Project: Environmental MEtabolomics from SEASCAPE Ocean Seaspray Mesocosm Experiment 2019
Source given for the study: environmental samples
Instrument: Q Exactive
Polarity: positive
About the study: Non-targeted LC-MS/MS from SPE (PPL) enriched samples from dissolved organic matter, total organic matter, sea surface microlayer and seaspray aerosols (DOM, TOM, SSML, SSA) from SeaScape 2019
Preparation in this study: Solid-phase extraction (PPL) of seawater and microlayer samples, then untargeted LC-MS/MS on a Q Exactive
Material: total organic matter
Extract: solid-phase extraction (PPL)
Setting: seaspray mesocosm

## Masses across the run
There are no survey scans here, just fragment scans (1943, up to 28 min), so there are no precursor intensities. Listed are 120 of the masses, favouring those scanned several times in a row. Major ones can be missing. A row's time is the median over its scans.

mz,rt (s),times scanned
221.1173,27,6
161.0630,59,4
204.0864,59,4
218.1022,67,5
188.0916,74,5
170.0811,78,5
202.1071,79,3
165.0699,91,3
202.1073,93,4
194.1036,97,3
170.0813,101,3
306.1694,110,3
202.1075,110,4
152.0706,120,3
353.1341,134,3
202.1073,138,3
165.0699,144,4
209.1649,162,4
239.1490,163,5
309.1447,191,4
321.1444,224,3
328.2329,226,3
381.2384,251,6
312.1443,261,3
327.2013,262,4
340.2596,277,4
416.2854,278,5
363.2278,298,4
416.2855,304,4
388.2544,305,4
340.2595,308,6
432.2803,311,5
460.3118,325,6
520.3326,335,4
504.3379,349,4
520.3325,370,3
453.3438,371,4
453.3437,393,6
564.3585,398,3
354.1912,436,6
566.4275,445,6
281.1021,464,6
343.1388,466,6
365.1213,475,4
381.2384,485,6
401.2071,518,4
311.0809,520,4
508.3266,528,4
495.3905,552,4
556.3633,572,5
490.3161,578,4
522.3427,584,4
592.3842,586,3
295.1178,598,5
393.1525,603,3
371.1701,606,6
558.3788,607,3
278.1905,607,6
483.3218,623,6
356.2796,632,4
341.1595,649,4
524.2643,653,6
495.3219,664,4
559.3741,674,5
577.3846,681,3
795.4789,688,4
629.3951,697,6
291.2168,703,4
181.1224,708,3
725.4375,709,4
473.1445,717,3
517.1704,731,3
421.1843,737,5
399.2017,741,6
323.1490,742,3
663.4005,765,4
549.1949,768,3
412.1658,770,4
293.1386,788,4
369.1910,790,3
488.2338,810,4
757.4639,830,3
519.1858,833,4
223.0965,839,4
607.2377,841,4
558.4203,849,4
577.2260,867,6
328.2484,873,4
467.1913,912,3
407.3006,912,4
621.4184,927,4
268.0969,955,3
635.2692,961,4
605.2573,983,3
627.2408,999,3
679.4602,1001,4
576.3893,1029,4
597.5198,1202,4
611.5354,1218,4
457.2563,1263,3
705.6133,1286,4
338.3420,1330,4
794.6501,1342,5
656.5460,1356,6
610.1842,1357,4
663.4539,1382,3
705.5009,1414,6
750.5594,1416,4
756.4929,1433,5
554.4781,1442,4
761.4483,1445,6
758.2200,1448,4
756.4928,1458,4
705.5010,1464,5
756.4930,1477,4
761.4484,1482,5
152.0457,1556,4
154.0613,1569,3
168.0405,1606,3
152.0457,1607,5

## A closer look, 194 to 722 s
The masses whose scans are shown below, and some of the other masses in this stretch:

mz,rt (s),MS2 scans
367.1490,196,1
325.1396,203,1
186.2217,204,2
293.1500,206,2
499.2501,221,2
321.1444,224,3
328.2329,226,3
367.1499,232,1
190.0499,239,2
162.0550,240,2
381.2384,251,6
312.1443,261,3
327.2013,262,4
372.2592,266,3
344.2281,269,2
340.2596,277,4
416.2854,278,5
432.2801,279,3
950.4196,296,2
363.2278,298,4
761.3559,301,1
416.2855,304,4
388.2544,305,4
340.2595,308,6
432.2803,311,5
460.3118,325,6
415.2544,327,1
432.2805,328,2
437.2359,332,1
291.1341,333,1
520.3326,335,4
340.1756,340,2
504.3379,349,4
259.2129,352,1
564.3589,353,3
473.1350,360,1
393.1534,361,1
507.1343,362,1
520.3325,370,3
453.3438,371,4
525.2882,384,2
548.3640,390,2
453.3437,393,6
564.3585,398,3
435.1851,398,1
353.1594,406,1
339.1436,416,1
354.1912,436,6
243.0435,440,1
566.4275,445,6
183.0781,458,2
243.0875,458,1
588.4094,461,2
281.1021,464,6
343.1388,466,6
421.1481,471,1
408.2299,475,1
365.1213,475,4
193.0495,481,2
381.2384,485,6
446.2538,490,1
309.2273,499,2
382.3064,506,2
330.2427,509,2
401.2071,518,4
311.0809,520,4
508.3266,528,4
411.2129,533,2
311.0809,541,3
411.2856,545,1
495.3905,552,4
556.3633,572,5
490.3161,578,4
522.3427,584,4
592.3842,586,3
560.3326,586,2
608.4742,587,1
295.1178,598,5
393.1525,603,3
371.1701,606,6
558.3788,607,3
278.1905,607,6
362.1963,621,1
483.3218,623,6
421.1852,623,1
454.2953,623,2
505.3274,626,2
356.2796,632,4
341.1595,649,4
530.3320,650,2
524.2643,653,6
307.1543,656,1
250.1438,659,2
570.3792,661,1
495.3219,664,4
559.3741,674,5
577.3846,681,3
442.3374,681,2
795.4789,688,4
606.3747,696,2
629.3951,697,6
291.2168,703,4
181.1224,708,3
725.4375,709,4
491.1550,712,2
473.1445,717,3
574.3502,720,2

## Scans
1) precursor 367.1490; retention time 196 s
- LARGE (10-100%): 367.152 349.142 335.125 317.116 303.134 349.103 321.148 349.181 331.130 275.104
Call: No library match. No confident formula. Mass differences fit CH2O2 + H2O to 303.134.

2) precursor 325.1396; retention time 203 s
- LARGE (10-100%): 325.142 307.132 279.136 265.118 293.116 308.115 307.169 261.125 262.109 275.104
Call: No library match. No confident formula. Mass differences fit C2H4O2 to 265.118, CH2O2 + H2O to 261.125.

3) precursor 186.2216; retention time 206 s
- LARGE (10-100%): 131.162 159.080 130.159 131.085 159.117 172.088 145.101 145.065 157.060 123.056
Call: The ion is C12H28N+. Much of the strong signal is not assigned to this ion.

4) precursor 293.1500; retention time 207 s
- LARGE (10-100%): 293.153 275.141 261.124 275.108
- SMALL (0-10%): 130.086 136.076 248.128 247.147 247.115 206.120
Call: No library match. No confident formula. Mass differences fit CH4O to 261.124, CH3NO to 248.128. Small ions: 136.076 C8H10NO+, 130.086 C6H12NO2+.

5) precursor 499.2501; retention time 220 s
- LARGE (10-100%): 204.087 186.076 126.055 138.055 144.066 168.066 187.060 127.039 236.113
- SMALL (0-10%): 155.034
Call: Ion C20H39N2O12+, likely [M+NH4]+ of C20H35NO12; structure open.
Assigned peaks: 126.055 C6H8NO2+; 127.039 C6H7O3+; 138.055 C7H8NO2+; 144.066 C6H10NO3+; 155.034 C7H7O4+; 168.066 C8H10NO3+; 186.076 C8H12NO4+; 187.060 C8H11O5+; 204.087 C8H14NO5+; 236.113 C9H18NO6+

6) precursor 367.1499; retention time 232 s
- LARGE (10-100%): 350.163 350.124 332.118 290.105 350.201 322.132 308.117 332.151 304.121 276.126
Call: Ion formula probably C17H23N2O7+.

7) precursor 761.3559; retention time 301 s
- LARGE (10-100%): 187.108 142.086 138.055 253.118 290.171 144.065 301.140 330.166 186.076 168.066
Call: Ion formula probably C32H53N6O15+.
Assigned peaks: 138.055 C7H8NO2+; 142.086 C7H12NO2+; 144.065 C6H10NO3+; 168.066 C8H10NO3+; 186.076 C8H12NO4+; 187.108 C8H15N2O3+; 253.118 C12H17N2O4+; 290.171 C12H24N3O5+; 330.166 C14H24N3O6+

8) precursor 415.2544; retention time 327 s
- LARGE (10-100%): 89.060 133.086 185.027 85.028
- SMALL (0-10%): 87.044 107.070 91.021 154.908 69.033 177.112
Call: [M+H]+ of C18H38O10, probably Nonaethylene glycol, OCCOCCOCCOCCOCCOCCOCCOCCOCCO. Class: Organooxygen compounds.
Ranked candidates for C18H38O10 [M+H]+: Nonaethylene glycol, OCCOCCOCCOCCOCCOCCOCCOCCOCCO, p=0.78; not listed, p=0.22
Assigned peaks: 69.033 C4H5O+; 85.028 C4H5O2+; 87.044 C4H7O2+; 89.060 C4H9O2+ (*CCOCCO); 107.070 C4H11O3+ (*OCCOCCO); 133.086 C6H13O3+ (*CCOCCOCCO); 177.112 C8H17O4+ (*CCOCCOCCOCCO)

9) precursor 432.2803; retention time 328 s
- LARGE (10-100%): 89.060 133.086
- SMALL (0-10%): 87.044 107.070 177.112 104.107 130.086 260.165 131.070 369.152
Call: Appears at about the same time as scan 8, and together they fit one molecule, C18H38O10, as [M+H]+ there and [M+NH4]+ here. [M+NH4]+ of C18H38O10, probably Nonaethylene glycol, OCCOCCOCCOCCOCCOCCOCCOCCOCCO. Class: Organooxygen compounds.
Ranked candidates for C18H38O10 [M+NH4]+: Nonaethylene glycol, OCCOCCOCCOCCOCCOCCOCCOCCOCCO, p=0.86; not listed, p=0.14
Assigned peaks: 87.044 C4H7O2+; 89.060 C4H9O2+ (*CCOCCO); 107.070 C4H11O3+ (*OCCOCCO); 133.086 C6H13O3+ (*CCOCCOCCO); 177.112 C8H17O4+ (*CCOCCOCCOCCO)

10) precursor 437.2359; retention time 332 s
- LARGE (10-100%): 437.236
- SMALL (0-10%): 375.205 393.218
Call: Ion formula probably C18H38NaO10+. This scan alone may not settle the call.

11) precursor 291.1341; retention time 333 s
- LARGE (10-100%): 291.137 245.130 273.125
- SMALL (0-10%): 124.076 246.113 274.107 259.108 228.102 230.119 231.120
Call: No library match. No confident formula. Mass differences fit NH3 to 274.107, CH4O to 259.108, CH3NO to 246.113, CH2O2 to 245.130. Small ions: 124.076 C7H10NO+.

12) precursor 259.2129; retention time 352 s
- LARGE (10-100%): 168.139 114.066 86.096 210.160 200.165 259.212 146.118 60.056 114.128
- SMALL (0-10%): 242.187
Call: Ion C12H27N4O2+, likely [M+H]+ of C12H26N4O2; structure open. Class: Carboxylic acids and derivatives. This scan alone may not settle the call.
Assigned peaks: 86.096 C5H12N+; 114.066 C4H8N3O+; 114.128 C7H16N+; 146.118 C7H16NO2+; 168.139 C10H18NO+ (C2H9N3O lost); 200.165 C11H22NO2+ (CH5N3 lost); 210.160 C11H20N3O+; 242.187 C12H24N3O2+ (NH3 lost); 259.212 precursor

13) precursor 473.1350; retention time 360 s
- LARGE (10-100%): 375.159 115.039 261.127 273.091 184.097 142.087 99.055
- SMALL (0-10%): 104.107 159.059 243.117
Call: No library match. Candidate ion formulas, none certain: C16H30N2O10PS+, score 0.63. If C16H30N2O10PS+: assigned ions: 375.159 C16H27N2O6S+, 261.127 C11H21N2O3S+, 184.097 C9H14NO3+, 159.059 C6H11N2OS+, 142.087 C7H12NO2+, 115.039 C5H7O3+, 104.107 C5H14NO+, 99.055 C4H7N2O+. Mass differences fit H3PO4 to 375.159.

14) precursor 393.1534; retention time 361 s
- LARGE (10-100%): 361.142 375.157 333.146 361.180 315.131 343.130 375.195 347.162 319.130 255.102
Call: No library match. No confident formula.

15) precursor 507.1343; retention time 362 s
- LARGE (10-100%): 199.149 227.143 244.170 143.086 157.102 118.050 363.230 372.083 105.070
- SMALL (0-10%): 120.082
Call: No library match. No confident formula. Small ions: 157.102 C12H13+, 143.086 C11H11+, 118.050 C4H8NO3+, 105.070 C8H9+.

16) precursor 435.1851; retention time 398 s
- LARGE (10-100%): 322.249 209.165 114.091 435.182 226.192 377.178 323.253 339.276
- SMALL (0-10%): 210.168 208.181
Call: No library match. No confident formula. Small ions: 114.091 C6H12NO+.

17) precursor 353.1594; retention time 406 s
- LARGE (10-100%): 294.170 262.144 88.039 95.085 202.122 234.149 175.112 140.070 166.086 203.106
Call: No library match. No confident formula. Small ions: 166.086 C9H12NO2+, 140.070 C7H10NO2+, 95.085 C7H11+, 88.039 C3H6NO2+.

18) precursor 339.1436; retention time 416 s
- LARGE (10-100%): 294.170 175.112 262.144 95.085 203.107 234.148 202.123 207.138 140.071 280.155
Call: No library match. No confident formula. Small ions: 140.071 C7H10NO2+, 95.085 C7H11+.

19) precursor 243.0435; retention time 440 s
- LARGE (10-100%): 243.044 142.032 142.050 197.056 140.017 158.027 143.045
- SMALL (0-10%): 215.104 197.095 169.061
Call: Ion formula probably C9H11N2O4S+.
Assigned peaks: 140.017 C6H6NOS+; 142.032 C6H8NOS+; 142.050 C6H8NO3+; 143.045 C5H7N2O3+ (C4H4OS lost); 158.027 C6H8NO2S+ (C3H3NO2 lost); 169.061 C7H9N2O3+ (C2H2OS lost); 197.056 C8H9N2O4+ (CH2S lost); 243.044 precursor

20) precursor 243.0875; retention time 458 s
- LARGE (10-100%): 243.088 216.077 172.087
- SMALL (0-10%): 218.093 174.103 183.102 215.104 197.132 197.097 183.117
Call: [M+H]+ of C12H10N4O2; best candidate, uncertain: lumichrome, Cc1cc2nc3[nH]c(=O)[nH]c(=O)c3nc2cc1C. This scan alone may not settle the call.
Ranked candidates for C12H10N4O2 [M+H]+: lumichrome, Cc1cc2nc3[nH]c(=O)[nH]c(=O)c3nc2cc1C, p=0.59; 8,9-dimethyl-1H-pyrimido[5,4-c]cinnoline-2,4-dione, Cc1cc2nnc3c(=O)[nH]c(=O)[nH]c3c2cc1C, p=0.05; not listed, p=0.36
Assigned peaks: 172.087 C10H10N3+ (C2HNO2 lost); 216.077 C11H10N3O2+ (HCN lost); 243.088 precursor

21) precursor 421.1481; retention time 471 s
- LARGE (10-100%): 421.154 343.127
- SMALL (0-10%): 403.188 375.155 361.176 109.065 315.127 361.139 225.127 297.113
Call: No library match. No confident formula. Small ions: 109.065 C7H9O+.

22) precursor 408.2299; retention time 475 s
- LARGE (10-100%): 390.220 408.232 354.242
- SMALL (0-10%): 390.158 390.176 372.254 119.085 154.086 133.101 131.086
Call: Ion formula probably C23H35ClNO3+.
Ranked candidates for C23H34ClNO3 [M+H]+: CCCCCC(O)c1ccc(N2CCC(Cl)C2CC=CCCCC(=O)O)cc1, p=0.36; Pinnarine, CC1=CCC2CCCC3(CCCC3C(C)C=CC(O)C=C(Cl)CCOC1=O)N2, p=0.11; not listed, p=0.53
Assigned peaks: 354.242 C23H32NO2+; 390.220 C23H33ClNO2+ (H2O lost); 408.232 precursor

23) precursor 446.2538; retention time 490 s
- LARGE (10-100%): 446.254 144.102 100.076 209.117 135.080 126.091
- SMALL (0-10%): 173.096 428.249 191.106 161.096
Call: Ion C25H36NO6+, likely [M+H]+ of C25H35NO6; structure open. Class: Benzene and substituted derivatives.
Ranked candidates for C25H35NO6 [M+H]+: CC(C)(c1ccc(OCC(O)CO)cc1)c1ccc(OCC(O)CN2CCOCC2)cc1 (in silico), p=0.20; not listed, p=0.80
Assigned peaks: 100.076 C5H10NO+; 126.091 C7H12NO+; 135.080 C9H11O+; 144.102 C7H14NO2+; 161.096 C11H13O+; 173.096 C12H13O+; 191.106 C12H15O2+; 209.117 C12H17O3+; 446.254 precursor

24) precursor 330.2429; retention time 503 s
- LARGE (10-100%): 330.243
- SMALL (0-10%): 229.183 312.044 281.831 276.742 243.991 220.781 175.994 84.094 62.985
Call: Ion C21H32NO2+, likely [M+H]+ of C21H31NO2; structure open.

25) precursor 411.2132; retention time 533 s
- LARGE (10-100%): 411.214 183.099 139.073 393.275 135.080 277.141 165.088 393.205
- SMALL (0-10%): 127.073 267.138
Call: Ion C21H27N6O3+, likely [M+H]+ of C21H26N6O3; structure open. Class: Benzene and substituted derivatives. This scan alone may not settle the call.
Ranked candidates for C21H26N6O3 [M+H]+: CC(C)(c1ccc(O)cc1)c1ccc(OCC(O)CNc2nc(N)nc(N)n2)cc1 (in silico), p=0.17; not listed, p=0.83
Assigned peaks: 135.080 C9H11O+; 165.088 C6H9N6+; 183.099 C6H11N6O+; 277.141 C12H17N6O2+; 411.214 precursor

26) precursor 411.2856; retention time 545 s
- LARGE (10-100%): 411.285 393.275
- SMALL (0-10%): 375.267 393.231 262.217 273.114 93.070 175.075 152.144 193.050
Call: Ion C22H39N2O5+, likely [M+H]+ of C22H38N2O5; structure open.
Assigned peaks: 262.217 C17H28NO+; 393.275 C22H37N2O4+ (H2O lost); 411.285 precursor

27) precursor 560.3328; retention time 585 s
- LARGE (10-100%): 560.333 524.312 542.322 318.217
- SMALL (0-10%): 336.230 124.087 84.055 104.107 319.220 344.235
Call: Ion C30H46N3O7+, likely [M+H]+ of C30H45N3O7; structure open.
Assigned peaks: 84.055 C3H6N3+; 104.107 C5H14NO+; 124.087 C6H10N3+; 318.217 C18H28N3O2+; 336.230 C20H32O4+•; 524.312 C30H42N3O5+ (2 H2O lost); 542.322 C30H44N3O6+ (H2O lost); 560.333 precursor

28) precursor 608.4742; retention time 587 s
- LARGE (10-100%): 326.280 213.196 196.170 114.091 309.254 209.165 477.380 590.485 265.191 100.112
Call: Ion C33H62N5O5+, likely [M+H]+ of C33H61N5O5; structure open. This scan alone may not settle the call.
Assigned peaks: 100.112 C6H14N+; 114.091 C6H12NO+; 196.170 C12H22NO+; 209.165 C12H21N2O+; 213.196 C12H25N2O+; 265.191 C15H25N2O2+; 309.254 C18H33N2O2+; 326.280 C18H36N3O2+; 477.380 C27H49N4O3+

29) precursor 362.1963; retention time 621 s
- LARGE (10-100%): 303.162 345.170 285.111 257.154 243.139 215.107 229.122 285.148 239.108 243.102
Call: The ion is C20H28NO5+.
Assigned peaks: 215.107 C14H15O2+; 229.122 C15H17O2+; 243.102 C15H15O3+; 243.139 C16H19O2+; 257.154 C17H21O2+; 285.111 C17H17O4+; 285.148 C18H21O3+ (C2H7NO2 lost); 345.170 C20H25O5+ (NH3 lost)

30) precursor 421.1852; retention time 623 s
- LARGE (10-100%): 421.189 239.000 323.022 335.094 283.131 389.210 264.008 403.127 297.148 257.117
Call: Ion formula probably C22H29O8+.

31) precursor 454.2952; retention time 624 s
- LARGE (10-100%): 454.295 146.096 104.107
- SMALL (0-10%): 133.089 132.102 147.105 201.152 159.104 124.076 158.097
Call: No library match. No confident formula. Small ions: 158.097 C11H12N+, 146.096 C10H12N+, 132.102 C6H14NO2+, 124.076 C7H10NO+, 104.107 C5H14NO+.

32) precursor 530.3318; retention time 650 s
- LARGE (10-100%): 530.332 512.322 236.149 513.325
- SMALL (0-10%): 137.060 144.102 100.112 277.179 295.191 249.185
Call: Best formula C27H47NO9 as [M+H]+; not identified further.
Assigned peaks: 100.112 C6H14N+; 137.060 C8H9O2+; 144.102 C7H14NO2+; 236.149 C10H22NO5+; 249.185 C16H25O2+; 277.179 C17H25O3+; 295.191 C17H27O4+; 512.322 C27H46NO8+ (H2O lost); 530.332 precursor

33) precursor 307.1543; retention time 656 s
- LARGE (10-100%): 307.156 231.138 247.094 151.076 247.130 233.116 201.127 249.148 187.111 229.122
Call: The ion is C17H23O5+.
Assigned peaks: 151.076 C9H11O2+; 187.111 C13H15O+; 201.127 C14H17O+; 229.122 C15H17O2+ (C2H6O3 lost); 231.138 C15H19O2+ (C2H4O3 lost); 249.148 C15H21O3+ (C2H2O2 lost); 307.156 precursor

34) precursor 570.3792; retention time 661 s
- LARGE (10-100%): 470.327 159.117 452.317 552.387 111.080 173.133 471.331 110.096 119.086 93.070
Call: The ion is C34H52NO6+.
Assigned peaks: 93.070 C7H9+; 110.096 C7H12N+; 111.080 C7H11O+; 119.086 C9H11+; 159.117 C12H15+; 173.133 C13H17+; 452.317 C29H42NO3+; 470.327 C29H44NO4+

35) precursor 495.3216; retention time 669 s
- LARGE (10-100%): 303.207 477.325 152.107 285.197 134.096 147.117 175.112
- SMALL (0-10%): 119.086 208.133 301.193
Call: The ion is C30H43N2O4+.
Assigned peaks: 119.086 C9H11+; 134.096 C9H12N+; 147.117 C11H15+; 152.107 C9H14NO+; 175.112 C12H15O+; 208.133 C12H18NO2+; 285.197 C18H25N2O+; 303.207 C18H27N2O2+

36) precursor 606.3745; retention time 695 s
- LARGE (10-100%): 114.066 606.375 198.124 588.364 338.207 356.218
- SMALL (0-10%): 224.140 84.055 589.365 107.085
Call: Ion formula probably C32H52N3O8+.
Assigned peaks: 84.055 C3H6N3+; 107.085 C8H11+; 114.066 C4H8N3O+; 198.124 C9H16N3O2+; 224.140 C11H18N3O2+; 338.207 C17H28N3O4+; 356.218 C17H30N3O5+; 588.364 C32H50N3O7+ (H2O lost); 606.375 precursor

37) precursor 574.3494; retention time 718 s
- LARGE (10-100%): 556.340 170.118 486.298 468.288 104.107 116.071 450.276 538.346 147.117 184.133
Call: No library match. Candidate ion formulas, none certain: C34H49NNaO5+, score 0.24. Small ions: 170.118 C9H16NO2+, 147.117 C11H15+, 116.071 C5H10NO2+, 104.107 C5H14NO+.

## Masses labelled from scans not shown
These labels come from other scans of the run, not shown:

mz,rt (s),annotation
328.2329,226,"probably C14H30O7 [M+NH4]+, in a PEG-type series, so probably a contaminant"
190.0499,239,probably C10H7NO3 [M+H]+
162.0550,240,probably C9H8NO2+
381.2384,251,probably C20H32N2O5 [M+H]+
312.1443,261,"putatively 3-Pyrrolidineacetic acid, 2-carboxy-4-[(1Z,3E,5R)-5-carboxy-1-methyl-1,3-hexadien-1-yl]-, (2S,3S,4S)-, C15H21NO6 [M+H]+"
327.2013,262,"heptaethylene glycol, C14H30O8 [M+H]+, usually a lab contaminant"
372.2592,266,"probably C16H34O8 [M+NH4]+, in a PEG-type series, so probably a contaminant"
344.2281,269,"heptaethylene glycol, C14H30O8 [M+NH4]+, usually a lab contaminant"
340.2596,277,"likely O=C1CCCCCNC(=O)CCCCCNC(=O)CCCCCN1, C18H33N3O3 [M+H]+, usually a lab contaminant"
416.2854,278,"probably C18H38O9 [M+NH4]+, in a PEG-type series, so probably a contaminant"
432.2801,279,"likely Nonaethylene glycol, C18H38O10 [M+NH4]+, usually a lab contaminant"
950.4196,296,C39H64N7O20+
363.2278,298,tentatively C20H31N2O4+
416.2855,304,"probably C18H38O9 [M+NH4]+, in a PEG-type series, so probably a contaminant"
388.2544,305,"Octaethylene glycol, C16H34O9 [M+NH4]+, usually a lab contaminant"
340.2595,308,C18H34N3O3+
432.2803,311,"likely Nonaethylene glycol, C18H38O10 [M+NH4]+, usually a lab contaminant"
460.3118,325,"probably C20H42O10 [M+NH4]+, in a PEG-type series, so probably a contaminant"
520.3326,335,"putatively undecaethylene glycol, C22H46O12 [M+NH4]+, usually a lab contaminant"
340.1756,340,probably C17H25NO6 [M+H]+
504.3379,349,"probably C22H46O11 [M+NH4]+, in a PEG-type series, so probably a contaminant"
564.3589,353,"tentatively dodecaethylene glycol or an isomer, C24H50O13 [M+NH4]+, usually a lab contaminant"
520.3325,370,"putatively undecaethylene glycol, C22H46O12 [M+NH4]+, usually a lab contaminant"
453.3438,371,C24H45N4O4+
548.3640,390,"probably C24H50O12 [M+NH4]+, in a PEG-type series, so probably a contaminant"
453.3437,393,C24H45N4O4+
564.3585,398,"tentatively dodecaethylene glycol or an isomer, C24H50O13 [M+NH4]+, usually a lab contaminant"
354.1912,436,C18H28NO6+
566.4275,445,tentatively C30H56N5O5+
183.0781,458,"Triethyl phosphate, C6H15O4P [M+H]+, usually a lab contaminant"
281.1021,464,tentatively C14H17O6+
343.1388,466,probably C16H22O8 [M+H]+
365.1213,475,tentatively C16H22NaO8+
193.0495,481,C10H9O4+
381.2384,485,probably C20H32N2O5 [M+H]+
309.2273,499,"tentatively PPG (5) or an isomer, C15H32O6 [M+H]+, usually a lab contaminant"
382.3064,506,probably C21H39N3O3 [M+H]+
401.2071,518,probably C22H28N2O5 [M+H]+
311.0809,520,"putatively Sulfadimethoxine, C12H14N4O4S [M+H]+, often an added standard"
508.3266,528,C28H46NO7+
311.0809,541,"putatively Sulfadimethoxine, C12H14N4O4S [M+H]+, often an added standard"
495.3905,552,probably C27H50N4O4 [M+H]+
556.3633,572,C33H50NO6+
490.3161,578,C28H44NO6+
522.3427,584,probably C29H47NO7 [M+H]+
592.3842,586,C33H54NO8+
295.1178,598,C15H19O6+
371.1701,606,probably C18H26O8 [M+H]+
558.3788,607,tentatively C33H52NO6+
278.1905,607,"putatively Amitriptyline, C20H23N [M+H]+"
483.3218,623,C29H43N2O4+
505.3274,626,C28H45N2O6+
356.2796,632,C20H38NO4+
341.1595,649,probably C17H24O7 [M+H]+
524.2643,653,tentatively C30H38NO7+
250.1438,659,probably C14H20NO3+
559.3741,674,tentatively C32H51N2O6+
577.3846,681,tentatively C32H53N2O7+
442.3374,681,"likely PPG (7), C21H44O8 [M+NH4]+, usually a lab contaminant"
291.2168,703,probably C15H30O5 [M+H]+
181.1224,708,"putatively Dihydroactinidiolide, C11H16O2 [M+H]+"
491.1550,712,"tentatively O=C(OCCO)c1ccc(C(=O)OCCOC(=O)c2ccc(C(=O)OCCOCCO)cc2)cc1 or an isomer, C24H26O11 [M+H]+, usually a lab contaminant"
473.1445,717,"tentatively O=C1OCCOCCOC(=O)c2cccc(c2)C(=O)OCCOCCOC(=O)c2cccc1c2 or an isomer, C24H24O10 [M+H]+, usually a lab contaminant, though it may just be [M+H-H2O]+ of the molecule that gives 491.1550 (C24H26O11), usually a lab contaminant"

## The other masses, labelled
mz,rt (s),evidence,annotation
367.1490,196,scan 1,unlabelled
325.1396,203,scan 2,unlabelled
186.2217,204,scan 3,probably C12H28N+ (the spectrum may be mixed)
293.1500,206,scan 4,unlabelled
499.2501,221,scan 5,probably C20H35NO12 [M+NH4]+
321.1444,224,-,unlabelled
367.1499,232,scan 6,tentatively C17H23N2O7+
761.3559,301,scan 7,tentatively C32H53N6O15+
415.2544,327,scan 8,"likely Nonaethylene glycol, C18H38O10 [M+H]+, usually a lab contaminant"
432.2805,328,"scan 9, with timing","probably [M+NH4]+ of the molecule that gives 415.2544 (likely Nonaethylene glycol), usually a lab contaminant"
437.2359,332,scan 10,tentatively C18H38NaO10+
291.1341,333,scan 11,unlabelled
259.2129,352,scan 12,probably C12H26N4O2 [M+H]+
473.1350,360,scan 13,unlabelled
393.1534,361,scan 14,unlabelled
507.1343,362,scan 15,unlabelled
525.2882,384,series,"probably an ethoxylated polymer, in a series 44.026 Da apart in neutral mass"
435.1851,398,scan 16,unlabelled
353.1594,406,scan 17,unlabelled
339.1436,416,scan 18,unlabelled
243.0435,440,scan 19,tentatively C9H11N2O4S+
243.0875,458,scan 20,"tentatively lumichrome, C12H10N4O2 [M+H]+"
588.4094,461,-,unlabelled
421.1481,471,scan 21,unlabelled
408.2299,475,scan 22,tentatively C23H35ClNO3+
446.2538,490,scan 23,probably C25H35NO6 [M+H]+
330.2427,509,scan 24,probably C21H31NO2 [M+H]+
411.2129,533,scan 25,probably C21H26N6O3 [M+H]+
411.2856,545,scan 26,probably C22H38N2O5 [M+H]+
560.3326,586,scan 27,probably C30H45N3O7 [M+H]+
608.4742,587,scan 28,probably C33H61N5O5 [M+H]+
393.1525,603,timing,probably [M+Na]+ of the molecule that gives 371.1701 (C18H26O8)
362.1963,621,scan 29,C20H28NO5+
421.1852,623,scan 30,tentatively C22H29O8+
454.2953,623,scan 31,unlabelled
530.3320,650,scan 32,probably C27H47NO9 [M+H]+
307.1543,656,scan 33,C17H23O5+
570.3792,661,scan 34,C34H52NO6+
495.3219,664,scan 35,C30H43N2O4+
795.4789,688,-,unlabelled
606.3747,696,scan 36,tentatively C32H52N3O8+
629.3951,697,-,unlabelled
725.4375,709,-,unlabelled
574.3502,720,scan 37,unlabelled

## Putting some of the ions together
- At 327 s, 2 masses probably come from one molecule, likely Nonaethylene glycol (C18H38O10), usually a lab contaminant: 415.2544 [M+H]+ and 432.2805 [M+NH4]+.
- At 606 s, 2 masses probably come from one molecule, C18H26O8: 371.1701 [M+H]+ and 393.1525 [M+Na]+.